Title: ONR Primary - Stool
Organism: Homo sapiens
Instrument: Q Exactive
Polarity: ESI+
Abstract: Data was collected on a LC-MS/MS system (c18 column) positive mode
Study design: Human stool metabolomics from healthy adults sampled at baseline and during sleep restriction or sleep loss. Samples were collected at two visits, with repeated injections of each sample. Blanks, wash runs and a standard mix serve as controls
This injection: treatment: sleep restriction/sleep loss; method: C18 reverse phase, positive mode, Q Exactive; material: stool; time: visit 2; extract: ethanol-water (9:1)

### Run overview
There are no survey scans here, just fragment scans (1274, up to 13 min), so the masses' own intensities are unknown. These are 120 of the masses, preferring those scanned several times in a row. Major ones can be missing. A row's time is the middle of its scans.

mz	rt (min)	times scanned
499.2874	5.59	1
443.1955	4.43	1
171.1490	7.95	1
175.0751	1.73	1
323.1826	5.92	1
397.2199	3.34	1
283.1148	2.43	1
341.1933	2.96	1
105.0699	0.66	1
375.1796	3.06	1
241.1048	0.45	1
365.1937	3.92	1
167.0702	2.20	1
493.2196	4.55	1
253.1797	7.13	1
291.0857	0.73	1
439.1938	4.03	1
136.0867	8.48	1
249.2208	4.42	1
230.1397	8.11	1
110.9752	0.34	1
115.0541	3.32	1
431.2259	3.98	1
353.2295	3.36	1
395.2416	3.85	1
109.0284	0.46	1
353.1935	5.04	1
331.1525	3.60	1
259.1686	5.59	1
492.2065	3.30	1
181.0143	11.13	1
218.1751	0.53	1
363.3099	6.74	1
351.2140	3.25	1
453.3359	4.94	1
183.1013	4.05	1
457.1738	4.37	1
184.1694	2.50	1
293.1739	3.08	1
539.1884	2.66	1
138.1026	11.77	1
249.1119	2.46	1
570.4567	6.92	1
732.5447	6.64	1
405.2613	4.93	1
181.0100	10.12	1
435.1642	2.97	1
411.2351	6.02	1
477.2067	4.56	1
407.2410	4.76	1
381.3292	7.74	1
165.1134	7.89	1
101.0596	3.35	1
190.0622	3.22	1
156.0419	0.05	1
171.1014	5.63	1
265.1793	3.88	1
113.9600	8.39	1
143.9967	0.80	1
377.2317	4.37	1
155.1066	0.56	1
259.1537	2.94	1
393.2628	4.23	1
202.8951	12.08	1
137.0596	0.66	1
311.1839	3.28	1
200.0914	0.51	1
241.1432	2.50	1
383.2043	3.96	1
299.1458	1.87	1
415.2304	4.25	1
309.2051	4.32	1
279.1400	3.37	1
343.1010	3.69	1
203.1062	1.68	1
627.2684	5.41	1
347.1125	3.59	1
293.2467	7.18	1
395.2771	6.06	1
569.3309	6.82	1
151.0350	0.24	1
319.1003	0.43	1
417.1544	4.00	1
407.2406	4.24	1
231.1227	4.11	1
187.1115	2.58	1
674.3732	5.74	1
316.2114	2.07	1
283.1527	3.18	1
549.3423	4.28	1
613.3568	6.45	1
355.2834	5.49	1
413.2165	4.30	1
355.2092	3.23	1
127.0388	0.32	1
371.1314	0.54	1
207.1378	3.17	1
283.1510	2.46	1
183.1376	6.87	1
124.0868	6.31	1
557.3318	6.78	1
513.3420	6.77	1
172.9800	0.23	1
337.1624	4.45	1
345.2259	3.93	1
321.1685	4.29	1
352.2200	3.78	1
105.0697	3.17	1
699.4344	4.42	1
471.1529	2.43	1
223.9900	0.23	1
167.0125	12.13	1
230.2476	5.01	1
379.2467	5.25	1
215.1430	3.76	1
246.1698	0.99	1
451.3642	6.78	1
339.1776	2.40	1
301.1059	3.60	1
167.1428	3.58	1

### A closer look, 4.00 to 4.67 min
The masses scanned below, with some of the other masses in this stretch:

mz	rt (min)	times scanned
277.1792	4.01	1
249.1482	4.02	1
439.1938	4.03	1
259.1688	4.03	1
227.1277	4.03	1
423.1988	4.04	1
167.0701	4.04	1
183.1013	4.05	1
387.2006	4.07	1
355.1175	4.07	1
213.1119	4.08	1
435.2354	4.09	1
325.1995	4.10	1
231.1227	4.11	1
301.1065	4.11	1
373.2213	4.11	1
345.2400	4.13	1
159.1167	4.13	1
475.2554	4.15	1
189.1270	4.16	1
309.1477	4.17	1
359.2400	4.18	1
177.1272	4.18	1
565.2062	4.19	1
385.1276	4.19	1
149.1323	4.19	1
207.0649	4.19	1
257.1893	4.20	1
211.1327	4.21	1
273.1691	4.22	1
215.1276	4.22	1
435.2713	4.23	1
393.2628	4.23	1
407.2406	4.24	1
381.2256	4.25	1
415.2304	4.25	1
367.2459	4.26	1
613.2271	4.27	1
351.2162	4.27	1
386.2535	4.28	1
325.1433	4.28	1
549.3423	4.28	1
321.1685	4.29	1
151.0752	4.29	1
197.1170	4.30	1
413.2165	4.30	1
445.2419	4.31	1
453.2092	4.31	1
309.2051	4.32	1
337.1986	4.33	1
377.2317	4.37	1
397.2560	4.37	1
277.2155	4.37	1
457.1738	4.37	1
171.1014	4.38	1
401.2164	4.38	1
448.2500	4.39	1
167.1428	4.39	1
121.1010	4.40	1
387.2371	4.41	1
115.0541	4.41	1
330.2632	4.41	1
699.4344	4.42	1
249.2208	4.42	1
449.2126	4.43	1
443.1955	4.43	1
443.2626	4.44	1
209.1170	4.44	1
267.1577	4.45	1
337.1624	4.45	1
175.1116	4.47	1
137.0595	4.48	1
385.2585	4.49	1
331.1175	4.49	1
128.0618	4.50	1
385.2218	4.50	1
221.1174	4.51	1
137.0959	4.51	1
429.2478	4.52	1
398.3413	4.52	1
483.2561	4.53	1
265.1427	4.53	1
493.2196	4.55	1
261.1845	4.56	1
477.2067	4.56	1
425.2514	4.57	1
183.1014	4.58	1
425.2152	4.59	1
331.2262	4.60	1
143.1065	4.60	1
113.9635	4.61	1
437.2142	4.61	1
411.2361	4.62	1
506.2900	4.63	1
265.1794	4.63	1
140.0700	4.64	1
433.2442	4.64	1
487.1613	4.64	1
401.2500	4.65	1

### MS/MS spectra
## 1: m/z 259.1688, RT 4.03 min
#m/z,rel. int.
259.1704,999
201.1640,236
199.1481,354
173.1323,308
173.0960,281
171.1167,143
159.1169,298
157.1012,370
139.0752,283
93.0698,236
The ion is C17H23O2+. Confidence 1.00.
Peaks:
259.1704: precursor
201.1640: C15H21+
199.1481: C15H19+
173.1323: C13H17+
173.0960: C12H13O+
171.1167: C13H15+
159.1169: C12H15+
157.1012: C12H13+
139.0752: C8H11O2+
93.0698: C7H9+

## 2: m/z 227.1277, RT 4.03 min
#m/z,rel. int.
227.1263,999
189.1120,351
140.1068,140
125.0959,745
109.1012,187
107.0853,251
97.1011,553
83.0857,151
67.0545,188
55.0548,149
The ion is C12H19O4+. Confidence 1.00.
Peaks:
227.1263: precursor
189.1120: C9H17O4+
125.0959: C8H13O+
109.1012: C8H13+
107.0853: C8H11+
97.1011: C7H13+
83.0857: C6H11+
67.0545: C5H7+
55.0548: C4H7+

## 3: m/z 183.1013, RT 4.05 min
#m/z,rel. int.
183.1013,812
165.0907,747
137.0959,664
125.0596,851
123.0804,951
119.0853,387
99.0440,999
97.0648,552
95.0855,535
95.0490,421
The ion is C10H15O3+. Confidence 1.00.
Peaks:
183.1013: precursor
165.0907: C10H13O2+
137.0959: C9H13O+
125.0596: C7H9O2+
123.0804: C8H11O+
119.0853: C9H11+
99.0440: C5H7O2+
97.0648: C6H9O+
95.0855: C7H11+
95.0490: C6H7O+

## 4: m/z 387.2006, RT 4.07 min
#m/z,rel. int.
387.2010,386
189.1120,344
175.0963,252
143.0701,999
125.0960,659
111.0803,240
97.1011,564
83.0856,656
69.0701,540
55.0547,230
The ion is C19H31O8+. Confidence 0.96.
Peaks:
387.2010: precursor
189.1120: C9H17O4+
175.0963: C8H15O4+
143.0701: C7H11O3+
125.0960: C8H13O+
111.0803: C7H11O+
97.1011: C7H13+
83.0856: C6H11+
69.0701: C5H9+
55.0547: C4H7+

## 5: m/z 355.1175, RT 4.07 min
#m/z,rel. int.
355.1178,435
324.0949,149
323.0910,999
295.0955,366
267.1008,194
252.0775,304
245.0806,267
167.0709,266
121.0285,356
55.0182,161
Likely formula C20H18O6 ([M+H]+, ion C20H19O6+). Confidence 0.74.
Possible structures for C20H18O6 [M+H]+ (probability):
COC1=C(c2ccc(O)cc2)C2(CO2)C(OC)(c2ccc(O)cc2)C1=O (0.07)
3-Hydroxyterphenyllin, COc1cc(-c2ccc(O)cc2)c(OC)c(O)c1-c1ccc(O)c(O)c1 (0.03)
not listed (0.90)
Peaks:
355.1178: precursor
323.0910: C19H15O5+
295.0955: C18H15O4+
267.1008: C17H15O3+
252.0775: C16H12O3+•
245.0806: C14H13O4+
167.0709: C9H11O3+
121.0285: C7H5O2+
55.0182: C3H3O+

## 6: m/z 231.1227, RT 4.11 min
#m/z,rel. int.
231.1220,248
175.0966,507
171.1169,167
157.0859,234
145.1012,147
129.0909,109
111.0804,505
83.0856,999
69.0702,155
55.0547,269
The ion is C11H19O5+. Confidence 0.99.
Possible structures for C11H18O5 [M+H]+ (probability):
8-(oxiran-2-ylmethoxy)-8-oxooctanoic acid, O=C(O)CCCCCCC(=O)OCC1CO1 (0.17)
not listed (0.83)
Peaks:
231.1220: precursor
175.0966: C8H15O4+
157.0859: C8H13O3+
129.0909: C7H13O2+
111.0804: C7H11O+
83.0856: C6H11+
69.0702: C5H9+
55.0547: C4H7+

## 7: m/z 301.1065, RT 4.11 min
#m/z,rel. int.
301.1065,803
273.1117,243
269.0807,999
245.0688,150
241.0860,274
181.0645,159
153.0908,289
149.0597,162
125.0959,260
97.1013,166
The ion is C17H17O5+. Confidence 1.00.
Peaks:
301.1065: precursor
273.1117: C16H17O4+
269.0807: C16H13O4+
241.0860: C15H13O3+
181.0645: C13H9O+
153.0908: C9H13O2+
149.0597: C9H9O2+

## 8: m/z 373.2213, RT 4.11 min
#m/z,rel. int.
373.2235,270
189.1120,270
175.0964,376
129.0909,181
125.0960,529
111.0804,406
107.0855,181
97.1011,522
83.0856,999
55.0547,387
Ion formula probably C19H33O7+. Confidence 0.88.
Peaks:
373.2235: precursor
189.1120: C9H17O4+
175.0964: C8H15O4+
129.0909: C7H13O2+
125.0960: C8H13O+
111.0804: C7H11O+
107.0855: C8H11+
97.1011: C7H13+
83.0856: C6H11+
55.0547: C4H7+

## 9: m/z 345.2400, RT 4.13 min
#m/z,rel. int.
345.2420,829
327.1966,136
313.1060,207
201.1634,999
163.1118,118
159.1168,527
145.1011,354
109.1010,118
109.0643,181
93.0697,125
By mass alone: 163.1118 C11H15O+, 145.1011 C11H13+, 109.1010 C8H13+, 109.0643 C7H9O+, 93.0697 C7H9+. Ranked ion formulas (unconfirmed): C20H34NaO3+, score 0.22.

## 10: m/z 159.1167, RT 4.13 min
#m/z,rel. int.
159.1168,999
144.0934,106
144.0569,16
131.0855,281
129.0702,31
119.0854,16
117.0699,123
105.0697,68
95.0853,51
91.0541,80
The ion is C12H15+. Confidence 1.00.
Peaks:
159.1168: precursor
144.0934: C11H12+•
131.0855: C10H11+
129.0702: C10H9+
119.0854: C9H11+
117.0699: C9H9+
105.0697: C8H9+
95.0853: C7H11+
91.0541: C7H7+

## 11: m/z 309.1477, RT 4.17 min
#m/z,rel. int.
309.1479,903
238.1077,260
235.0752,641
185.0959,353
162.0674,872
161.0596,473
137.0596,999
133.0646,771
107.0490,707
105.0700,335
The ion is C20H21O3+. Confidence 0.98.
Peaks:
309.1479: precursor
235.0752: C16H11O2+
185.0959: C13H13O+
162.0674: C10H10O2+•
161.0596: C10H9O2+
137.0596: C8H9O2+
133.0646: C9H9O+
107.0490: C7H7O+
105.0700: C8H9+

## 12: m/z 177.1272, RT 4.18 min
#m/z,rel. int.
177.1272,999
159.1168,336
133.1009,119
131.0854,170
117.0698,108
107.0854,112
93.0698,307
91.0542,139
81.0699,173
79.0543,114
The ion is C12H17O+. Confidence 1.00.
Peaks:
177.1272: precursor
159.1168: C12H15+
133.1009: C10H13+
131.0854: C10H11+
117.0698: C9H9+
107.0854: C8H11+
93.0698: C7H9+
91.0542: C7H7+
81.0699: C6H9+
79.0543: C6H7+

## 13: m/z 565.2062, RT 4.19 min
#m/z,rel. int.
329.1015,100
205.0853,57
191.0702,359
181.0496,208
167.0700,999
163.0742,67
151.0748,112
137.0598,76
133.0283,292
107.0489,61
The ion is C31H33O10+. Confidence 0.93.
Peaks:
329.1015: C18H17O6+
205.0853: C12H13O3+
191.0702: C11H11O3+
181.0496: C9H9O4+
167.0700: C9H11O3+
151.0748: C9H11O2+
137.0598: C8H9O2+
133.0283: C8H5O2+
107.0489: C7H7O+

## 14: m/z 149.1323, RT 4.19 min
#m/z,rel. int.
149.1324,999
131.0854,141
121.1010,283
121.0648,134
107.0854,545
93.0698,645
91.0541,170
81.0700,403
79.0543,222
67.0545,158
The ion is C11H17+. Confidence 1.00.
Peaks:
149.1324: precursor
121.1010: C9H13+
107.0854: C8H11+
93.0698: C7H9+
91.0541: C7H7+
81.0700: C6H9+
79.0543: C6H7+
67.0545: C5H7+

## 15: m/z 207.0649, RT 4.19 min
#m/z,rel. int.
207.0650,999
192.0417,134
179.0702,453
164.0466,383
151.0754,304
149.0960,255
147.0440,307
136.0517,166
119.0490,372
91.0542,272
The ion is C11H11O4+. Confidence 1.00.
Peaks:
207.0650: precursor
192.0417: C10H8O4+•
179.0702: C10H11O3+
164.0466: C9H8O3+•
151.0754: C9H11O2+
147.0440: C9H7O2+
136.0517: C8H8O2+•
119.0490: C8H7O+
91.0542: C7H7+

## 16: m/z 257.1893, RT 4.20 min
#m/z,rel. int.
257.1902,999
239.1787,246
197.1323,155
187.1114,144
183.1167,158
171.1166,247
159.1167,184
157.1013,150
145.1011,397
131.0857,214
The ion is C18H25O+. Confidence 1.00.
Peaks:
257.1902: precursor
239.1787: C18H23+
197.1323: C15H17+
187.1114: C13H15O+
183.1167: C14H15+
171.1166: C13H15+
159.1167: C12H15+
157.1013: C12H13+
145.1011: C11H13+
131.0857: C10H11+

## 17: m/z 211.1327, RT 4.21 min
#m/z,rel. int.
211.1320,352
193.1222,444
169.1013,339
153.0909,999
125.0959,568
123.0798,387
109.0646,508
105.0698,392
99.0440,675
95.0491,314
Likely formula C12H18O3 ([M+H]+, ion C12H19O3+). Confidence 0.79.
Peaks:
211.1320: precursor
193.1222: C12H17O2+
153.0909: C9H13O2+
125.0959: C8H13O+
123.0798: C8H11O+
109.0646: C7H9O+
105.0698: C8H9+
99.0440: C5H7O2+
95.0491: C6H7O+

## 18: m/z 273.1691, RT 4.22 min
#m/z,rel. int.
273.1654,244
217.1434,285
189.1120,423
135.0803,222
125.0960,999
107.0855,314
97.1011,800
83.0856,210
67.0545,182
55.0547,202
Likely formula C14H24O5 ([M+H]+, ion C14H25O5+). Confidence 0.83.
Peaks:
217.1434: C11H21O4+
189.1120: C9H17O4+
135.0803: C9H11O+
125.0960: C8H13O+
107.0855: C8H11+
97.1011: C7H13+
83.0856: C6H11+
67.0545: C5H7+
55.0547: C4H7+

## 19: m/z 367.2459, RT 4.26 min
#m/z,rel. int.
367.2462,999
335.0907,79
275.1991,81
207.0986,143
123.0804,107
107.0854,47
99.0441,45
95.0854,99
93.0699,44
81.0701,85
Ion formula probably C21H35O5+. A better scan would help confirm this. Confidence 0.75.
Peaks:
367.2462: precursor
123.0804: C8H11O+
107.0854: C8H11+
99.0441: C5H7O2+
95.0854: C7H11+
93.0699: C7H9+
81.0701: C6H9+

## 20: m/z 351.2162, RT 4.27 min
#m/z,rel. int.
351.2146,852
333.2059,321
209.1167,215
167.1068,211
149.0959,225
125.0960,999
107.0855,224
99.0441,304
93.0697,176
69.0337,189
The ion is C20H31O5+. Confidence 1.00.
Peaks:
351.2146: precursor
333.2059: C20H29O4+
209.1167: C12H17O3+
167.1068: C10H15O2+
149.0959: C10H13O+
125.0960: C8H13O+
107.0855: C8H11+
99.0441: C5H7O2+
93.0697: C7H9+
69.0337: C4H5O+

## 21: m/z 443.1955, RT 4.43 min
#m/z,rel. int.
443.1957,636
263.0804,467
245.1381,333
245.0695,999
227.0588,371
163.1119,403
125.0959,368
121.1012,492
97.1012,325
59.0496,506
By mass alone: 163.1119 C11H15O+, 125.0959 C8H13O+, 121.1012 C9H13+, 97.1012 C7H13+, 59.0496 C3H7O+. Ranked ion formulas (unconfirmed): C19H31N4O6S+, score 0.22.

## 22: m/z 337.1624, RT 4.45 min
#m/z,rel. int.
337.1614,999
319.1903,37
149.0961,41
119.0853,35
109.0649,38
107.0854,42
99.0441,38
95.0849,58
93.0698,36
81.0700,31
Likely formula C16H26O6 ([M+Na]+, ion C16H26NaO6+). A better scan would help confirm this. Confidence 0.74.
Peaks:
337.1614: precursor
149.0961: C10H13O+
119.0853: C9H11+
109.0649: C7H9O+
107.0854: C8H11+
99.0441: C5H7O2+
95.0849: C7H11+
93.0698: C7H9+
81.0700: C6H9+

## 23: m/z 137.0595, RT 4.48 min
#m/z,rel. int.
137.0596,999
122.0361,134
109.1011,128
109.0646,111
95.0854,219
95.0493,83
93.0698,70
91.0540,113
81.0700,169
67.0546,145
Likely formula C8H8O2 ([M+H]+, ion C8H9O2+). Confidence 0.80.
Peaks:
137.0596: precursor
122.0361: C7H6O2+•
109.0646: C7H9O+
95.0493: C6H7O+
93.0698: C7H9+
91.0540: C7H7+
81.0700: C6H9+
67.0546: C5H7+

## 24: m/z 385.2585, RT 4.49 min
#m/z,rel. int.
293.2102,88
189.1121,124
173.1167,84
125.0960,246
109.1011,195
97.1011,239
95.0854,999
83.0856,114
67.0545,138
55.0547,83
Ion formula probably C21H37O6+. Confidence 0.74.
Peaks:
293.2102: C18H29O3+
189.1121: C9H17O4+
173.1167: C9H17O3+
125.0960: C8H13O+
109.1011: C8H13+
97.1011: C7H13+
95.0854: C7H11+
83.0856: C6H11+
67.0545: C5H7+
55.0547: C4H7+

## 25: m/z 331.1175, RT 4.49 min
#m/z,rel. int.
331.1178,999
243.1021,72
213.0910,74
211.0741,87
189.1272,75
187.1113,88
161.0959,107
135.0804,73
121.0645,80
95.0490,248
Tentatively Triallyl trimellitate, C=CCOC(=O)c1ccc(C(=O)OCC=C)c(C(=O)OCC=C)c1 (C18H18O6, [M+H]+). Confidence 0.52.
Possible structures for C18H18O6 [M+H]+ (probability):
Triallyl trimellitate, C=CCOC(=O)c1ccc(C(=O)OCC=C)c(C(=O)OCC=C)c1 (0.52)
not listed (0.48)
Peaks:
331.1178: precursor
243.1021: C15H15O3+
213.0910: C14H13O2+
187.1113: C13H15O+
161.0959: C11H13O+
135.0804: C9H11O+
121.0645: C8H9O+
95.0490: C6H7O+

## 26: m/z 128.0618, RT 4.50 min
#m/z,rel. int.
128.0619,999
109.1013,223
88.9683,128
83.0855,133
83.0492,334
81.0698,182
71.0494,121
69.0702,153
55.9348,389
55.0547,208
Reads as inorganic or metal-containing ion. A better scan would help confirm this. Confidence 0.78.

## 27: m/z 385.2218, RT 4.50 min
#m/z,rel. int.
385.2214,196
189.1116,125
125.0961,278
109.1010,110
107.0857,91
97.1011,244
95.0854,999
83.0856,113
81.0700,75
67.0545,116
Likely formula C20H32O7 ([M+H]+, ion C20H33O7+). A better scan would help confirm this. Confidence 0.71.
Peaks:
385.2214: precursor
189.1116: C9H17O4+
125.0961: C8H13O+
109.1010: C8H13+
107.0857: C8H11+
97.1011: C7H13+
95.0854: C7H11+
83.0856: C6H11+
81.0700: C6H9+
67.0545: C5H7+

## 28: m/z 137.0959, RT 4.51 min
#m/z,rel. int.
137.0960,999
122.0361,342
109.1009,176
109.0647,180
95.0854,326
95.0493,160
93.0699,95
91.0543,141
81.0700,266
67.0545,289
The ion is C9H13O+. Confidence 1.00.
Peaks:
137.0960: precursor
109.1009: C8H13+
109.0647: C7H9O+
95.0854: C7H11+
95.0493: C6H7O+
93.0699: C7H9+
91.0543: C7H7+
81.0700: C6H9+
67.0545: C5H7+

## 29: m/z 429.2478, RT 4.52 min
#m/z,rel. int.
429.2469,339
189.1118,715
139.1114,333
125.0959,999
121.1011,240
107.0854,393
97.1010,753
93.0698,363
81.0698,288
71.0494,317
Likely formula C22H36O8 ([M+H]+, ion C22H37O8+). Confidence 0.80.
Peaks:
429.2469: precursor
189.1118: C9H17O4+
139.1114: C9H15O+
125.0959: C8H13O+
121.1011: C9H13+
107.0854: C8H11+
97.1010: C7H13+
93.0698: C7H9+
81.0698: C6H9+
71.0494: C4H7O+

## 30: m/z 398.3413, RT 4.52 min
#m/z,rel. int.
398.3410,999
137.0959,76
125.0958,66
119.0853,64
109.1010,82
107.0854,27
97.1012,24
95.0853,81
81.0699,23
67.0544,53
Ion formula probably C27H44NO+. Confidence 0.56.
Peaks:
398.3410: precursor
137.0959: C9H13O+
125.0958: C8H13O+
119.0853: C9H11+
109.1010: C8H13+
107.0854: C8H11+
97.1012: C7H13+
95.0853: C7H11+
81.0699: C6H9+
67.0544: C5H7+

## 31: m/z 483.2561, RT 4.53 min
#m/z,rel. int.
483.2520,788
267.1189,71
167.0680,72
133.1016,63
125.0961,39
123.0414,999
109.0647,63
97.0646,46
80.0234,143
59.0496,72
Ranked ion formulas (unconfirmed): C23H40NaO9+, score 0.60. If right, neutral C23H40O9, [M+Na]+. Under C23H40NaO9+: assigned ions: 167.0680 C7H12NaO3+, 133.1016 C10H13+, 123.0414 C5H8NaO2+, 109.0647 C7H9O+, 97.0646 C6H9O+, 59.0496 C3H7O+.

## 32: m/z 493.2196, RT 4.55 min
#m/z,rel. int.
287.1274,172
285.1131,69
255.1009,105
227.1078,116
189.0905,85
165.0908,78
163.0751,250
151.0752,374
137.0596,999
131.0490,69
Ion formula probably C29H33O7+. Confidence 0.81.
Peaks:
287.1274: C17H19O4+
255.1009: C16H15O3+
189.0905: C12H13O2+
165.0908: C10H13O2+
163.0751: C10H11O2+
151.0752: C9H11O2+
137.0596: C8H9O2+
131.0490: C9H7O+

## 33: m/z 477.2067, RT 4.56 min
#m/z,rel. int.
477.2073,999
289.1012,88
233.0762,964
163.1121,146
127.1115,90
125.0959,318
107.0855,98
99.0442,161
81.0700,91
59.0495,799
By mass alone: 163.1121 C11H15O+, 127.1115 C8H15O+, 125.0959 C8H13O+, 107.0855 C8H11+, 99.0442 C5H7O2+, 81.0700 C6H9+, 59.0495 C3H7O+.

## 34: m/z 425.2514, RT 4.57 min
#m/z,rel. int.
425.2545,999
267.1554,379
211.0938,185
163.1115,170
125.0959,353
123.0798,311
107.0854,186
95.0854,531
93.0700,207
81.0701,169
By mass alone: 163.1115 C11H15O+, 125.0959 C8H13O+, 107.0854 C8H11+, 95.0854 C7H11+, 93.0700 C7H9+, 81.0701 C6H9+.

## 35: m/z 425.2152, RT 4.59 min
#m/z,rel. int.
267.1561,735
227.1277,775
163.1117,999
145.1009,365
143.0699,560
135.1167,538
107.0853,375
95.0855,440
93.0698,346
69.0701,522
Ion formula probably C20H34NaO8+. This ion alone may not settle the call. Confidence 0.62.
Peaks:
267.1561: C13H24NaO4+
227.1277: C12H19O4+
163.1117: C11H15O+
145.1009: C11H13+
143.0699: C7H11O3+
135.1167: C10H15+
107.0853: C8H11+
95.0855: C7H11+
93.0698: C7H9+
69.0701: C5H9+

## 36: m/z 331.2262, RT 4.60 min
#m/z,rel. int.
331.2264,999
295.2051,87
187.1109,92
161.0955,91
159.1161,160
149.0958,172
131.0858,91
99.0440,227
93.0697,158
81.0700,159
Likely formula C21H30O3 ([M+H]+, ion C21H31O3+). Confidence 0.72.
Peaks:
331.2264: precursor
295.2051: C21H27O+
187.1109: C13H15O+
161.0955: C11H13O+
159.1161: C12H15+
149.0958: C10H13O+
131.0858: C10H11+
99.0440: C5H7O2+
93.0697: C7H9+
81.0700: C6H9+

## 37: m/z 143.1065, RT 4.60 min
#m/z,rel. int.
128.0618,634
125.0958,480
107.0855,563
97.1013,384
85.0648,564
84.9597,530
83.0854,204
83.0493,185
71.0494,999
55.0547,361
Likely formula C8H14O2 ([M+H]+, ion C8H15O2+). Confidence 0.87.
Peaks:
125.0958: C8H13O+
107.0855: C8H11+
97.1013: C7H13+
85.0648: C5H9O+
83.0854: C6H11+
83.0493: C5H7O+
71.0494: C4H7O+
55.0547: C4H7+

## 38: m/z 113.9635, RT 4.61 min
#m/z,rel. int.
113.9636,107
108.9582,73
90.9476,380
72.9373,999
Likely iron adduct ion: FeC2H4NO+. Confidence 0.97.

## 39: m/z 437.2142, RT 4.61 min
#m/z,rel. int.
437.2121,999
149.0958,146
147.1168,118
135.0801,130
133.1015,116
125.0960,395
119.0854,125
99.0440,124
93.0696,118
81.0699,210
Ion formula probably C21H34NaO8+. This ion alone may not settle the call. Confidence 0.87.
Peaks:
437.2121: precursor
149.0958: C10H13O+
147.1168: C11H15+
135.0801: C9H11O+
133.1015: C10H13+
125.0960: C8H13O+
119.0854: C9H11+
99.0440: C5H7O2+
93.0696: C7H9+
81.0699: C6H9+

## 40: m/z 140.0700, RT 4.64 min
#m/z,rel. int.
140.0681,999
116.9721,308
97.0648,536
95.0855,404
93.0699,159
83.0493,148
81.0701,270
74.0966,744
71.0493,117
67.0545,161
Neutral losses: HNCO to 97.0648. By mass alone: 97.0648 C6H9O+, 93.0699 C7H9+, 83.0493 C5H7O+, 81.0701 C6H9+, 74.0966 C4H12N+, 71.0493 C4H7O+, 67.0545 C5H7+.

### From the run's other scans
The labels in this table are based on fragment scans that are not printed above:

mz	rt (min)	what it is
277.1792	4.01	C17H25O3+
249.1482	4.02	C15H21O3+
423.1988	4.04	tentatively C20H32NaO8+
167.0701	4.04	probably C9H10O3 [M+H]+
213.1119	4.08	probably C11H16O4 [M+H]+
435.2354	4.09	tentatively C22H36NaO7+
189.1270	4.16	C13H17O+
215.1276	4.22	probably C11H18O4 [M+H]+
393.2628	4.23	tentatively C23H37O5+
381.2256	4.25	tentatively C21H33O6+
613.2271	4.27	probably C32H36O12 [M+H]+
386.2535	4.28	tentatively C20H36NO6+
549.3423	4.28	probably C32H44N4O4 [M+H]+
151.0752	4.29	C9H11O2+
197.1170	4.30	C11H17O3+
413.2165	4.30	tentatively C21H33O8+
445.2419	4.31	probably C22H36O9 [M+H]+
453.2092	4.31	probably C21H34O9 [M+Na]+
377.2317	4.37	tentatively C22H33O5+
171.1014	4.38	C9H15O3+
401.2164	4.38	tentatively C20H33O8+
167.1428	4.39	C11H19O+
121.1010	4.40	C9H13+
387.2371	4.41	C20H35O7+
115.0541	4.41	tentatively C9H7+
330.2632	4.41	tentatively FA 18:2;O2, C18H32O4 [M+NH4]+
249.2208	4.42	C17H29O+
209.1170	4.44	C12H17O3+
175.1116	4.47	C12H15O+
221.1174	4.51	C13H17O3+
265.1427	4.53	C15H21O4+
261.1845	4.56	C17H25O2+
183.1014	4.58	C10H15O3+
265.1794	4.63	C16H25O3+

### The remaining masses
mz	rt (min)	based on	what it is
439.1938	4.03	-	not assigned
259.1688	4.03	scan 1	C17H23O2+
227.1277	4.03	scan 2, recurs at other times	C12H19O4+ (perhaps background, or a peak's tail)
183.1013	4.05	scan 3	C10H15O3+
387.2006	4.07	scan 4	C19H31O8+
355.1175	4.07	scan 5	probably C20H18O6 [M+H]+
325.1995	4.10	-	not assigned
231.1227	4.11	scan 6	C11H19O5+
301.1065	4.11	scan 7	C17H17O5+
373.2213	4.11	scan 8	tentatively C19H33O7+
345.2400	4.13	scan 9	not assigned
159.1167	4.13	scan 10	C12H15+
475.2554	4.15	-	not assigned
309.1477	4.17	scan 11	C20H21O3+
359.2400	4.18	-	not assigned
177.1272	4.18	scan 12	C12H17O+
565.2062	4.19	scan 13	C31H33O10+
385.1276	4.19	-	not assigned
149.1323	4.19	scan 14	C11H17+
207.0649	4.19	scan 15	C11H11O4+
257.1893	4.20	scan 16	C18H25O+
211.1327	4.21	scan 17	probably C12H18O3 [M+H]+
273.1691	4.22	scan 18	probably C14H24O5 [M+H]+
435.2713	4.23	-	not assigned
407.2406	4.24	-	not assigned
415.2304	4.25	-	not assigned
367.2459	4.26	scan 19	tentatively C21H35O5+
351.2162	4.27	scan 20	C20H31O5+
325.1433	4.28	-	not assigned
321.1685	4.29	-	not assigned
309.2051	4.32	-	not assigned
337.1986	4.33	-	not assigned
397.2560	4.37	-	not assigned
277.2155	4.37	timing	probably [M+H-2H2O]+ of the molecule that gives 330.2632 (tentatively FA 18:2;O2)
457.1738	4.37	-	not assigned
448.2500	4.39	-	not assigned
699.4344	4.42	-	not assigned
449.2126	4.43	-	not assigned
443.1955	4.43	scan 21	not assigned
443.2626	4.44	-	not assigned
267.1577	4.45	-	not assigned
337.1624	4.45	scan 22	probably C16H26O6 [M+Na]+
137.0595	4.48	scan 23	probably C8H8O2 [M+H]+
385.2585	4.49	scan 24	tentatively C21H37O6+
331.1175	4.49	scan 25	tentatively Triallyl trimellitate, C18H18O6 [M+H]+
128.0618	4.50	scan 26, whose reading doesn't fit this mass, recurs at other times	not assigned (perhaps background, or a peak's tail)
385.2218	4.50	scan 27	probably C20H32O7 [M+H]+
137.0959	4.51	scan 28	C9H13O+
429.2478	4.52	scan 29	probably C22H36O8 [M+H]+
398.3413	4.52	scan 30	tentatively C27H44NO+
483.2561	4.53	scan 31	not assigned
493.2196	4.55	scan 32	tentatively C29H33O7+
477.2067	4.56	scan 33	not assigned
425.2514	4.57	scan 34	not assigned
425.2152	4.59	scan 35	tentatively C20H34NaO8+
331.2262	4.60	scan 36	probably C21H30O3 [M+H]+
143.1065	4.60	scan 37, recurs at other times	probably C8H14O2 [M+H]+ (perhaps background, or a peak's tail)
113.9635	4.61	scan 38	probably an iron adduct ion
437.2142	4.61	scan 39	tentatively C21H34NaO8+
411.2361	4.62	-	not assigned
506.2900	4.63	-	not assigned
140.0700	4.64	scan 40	not assigned
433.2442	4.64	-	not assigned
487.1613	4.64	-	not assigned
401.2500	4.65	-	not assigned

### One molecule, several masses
- At 4.41 min, 2 masses probably come from one molecule, tentatively FA 18:2;O2 (C18H32O4): 330.2632 [M+NH4]+ and 277.2155 [M+H-2H2O]+.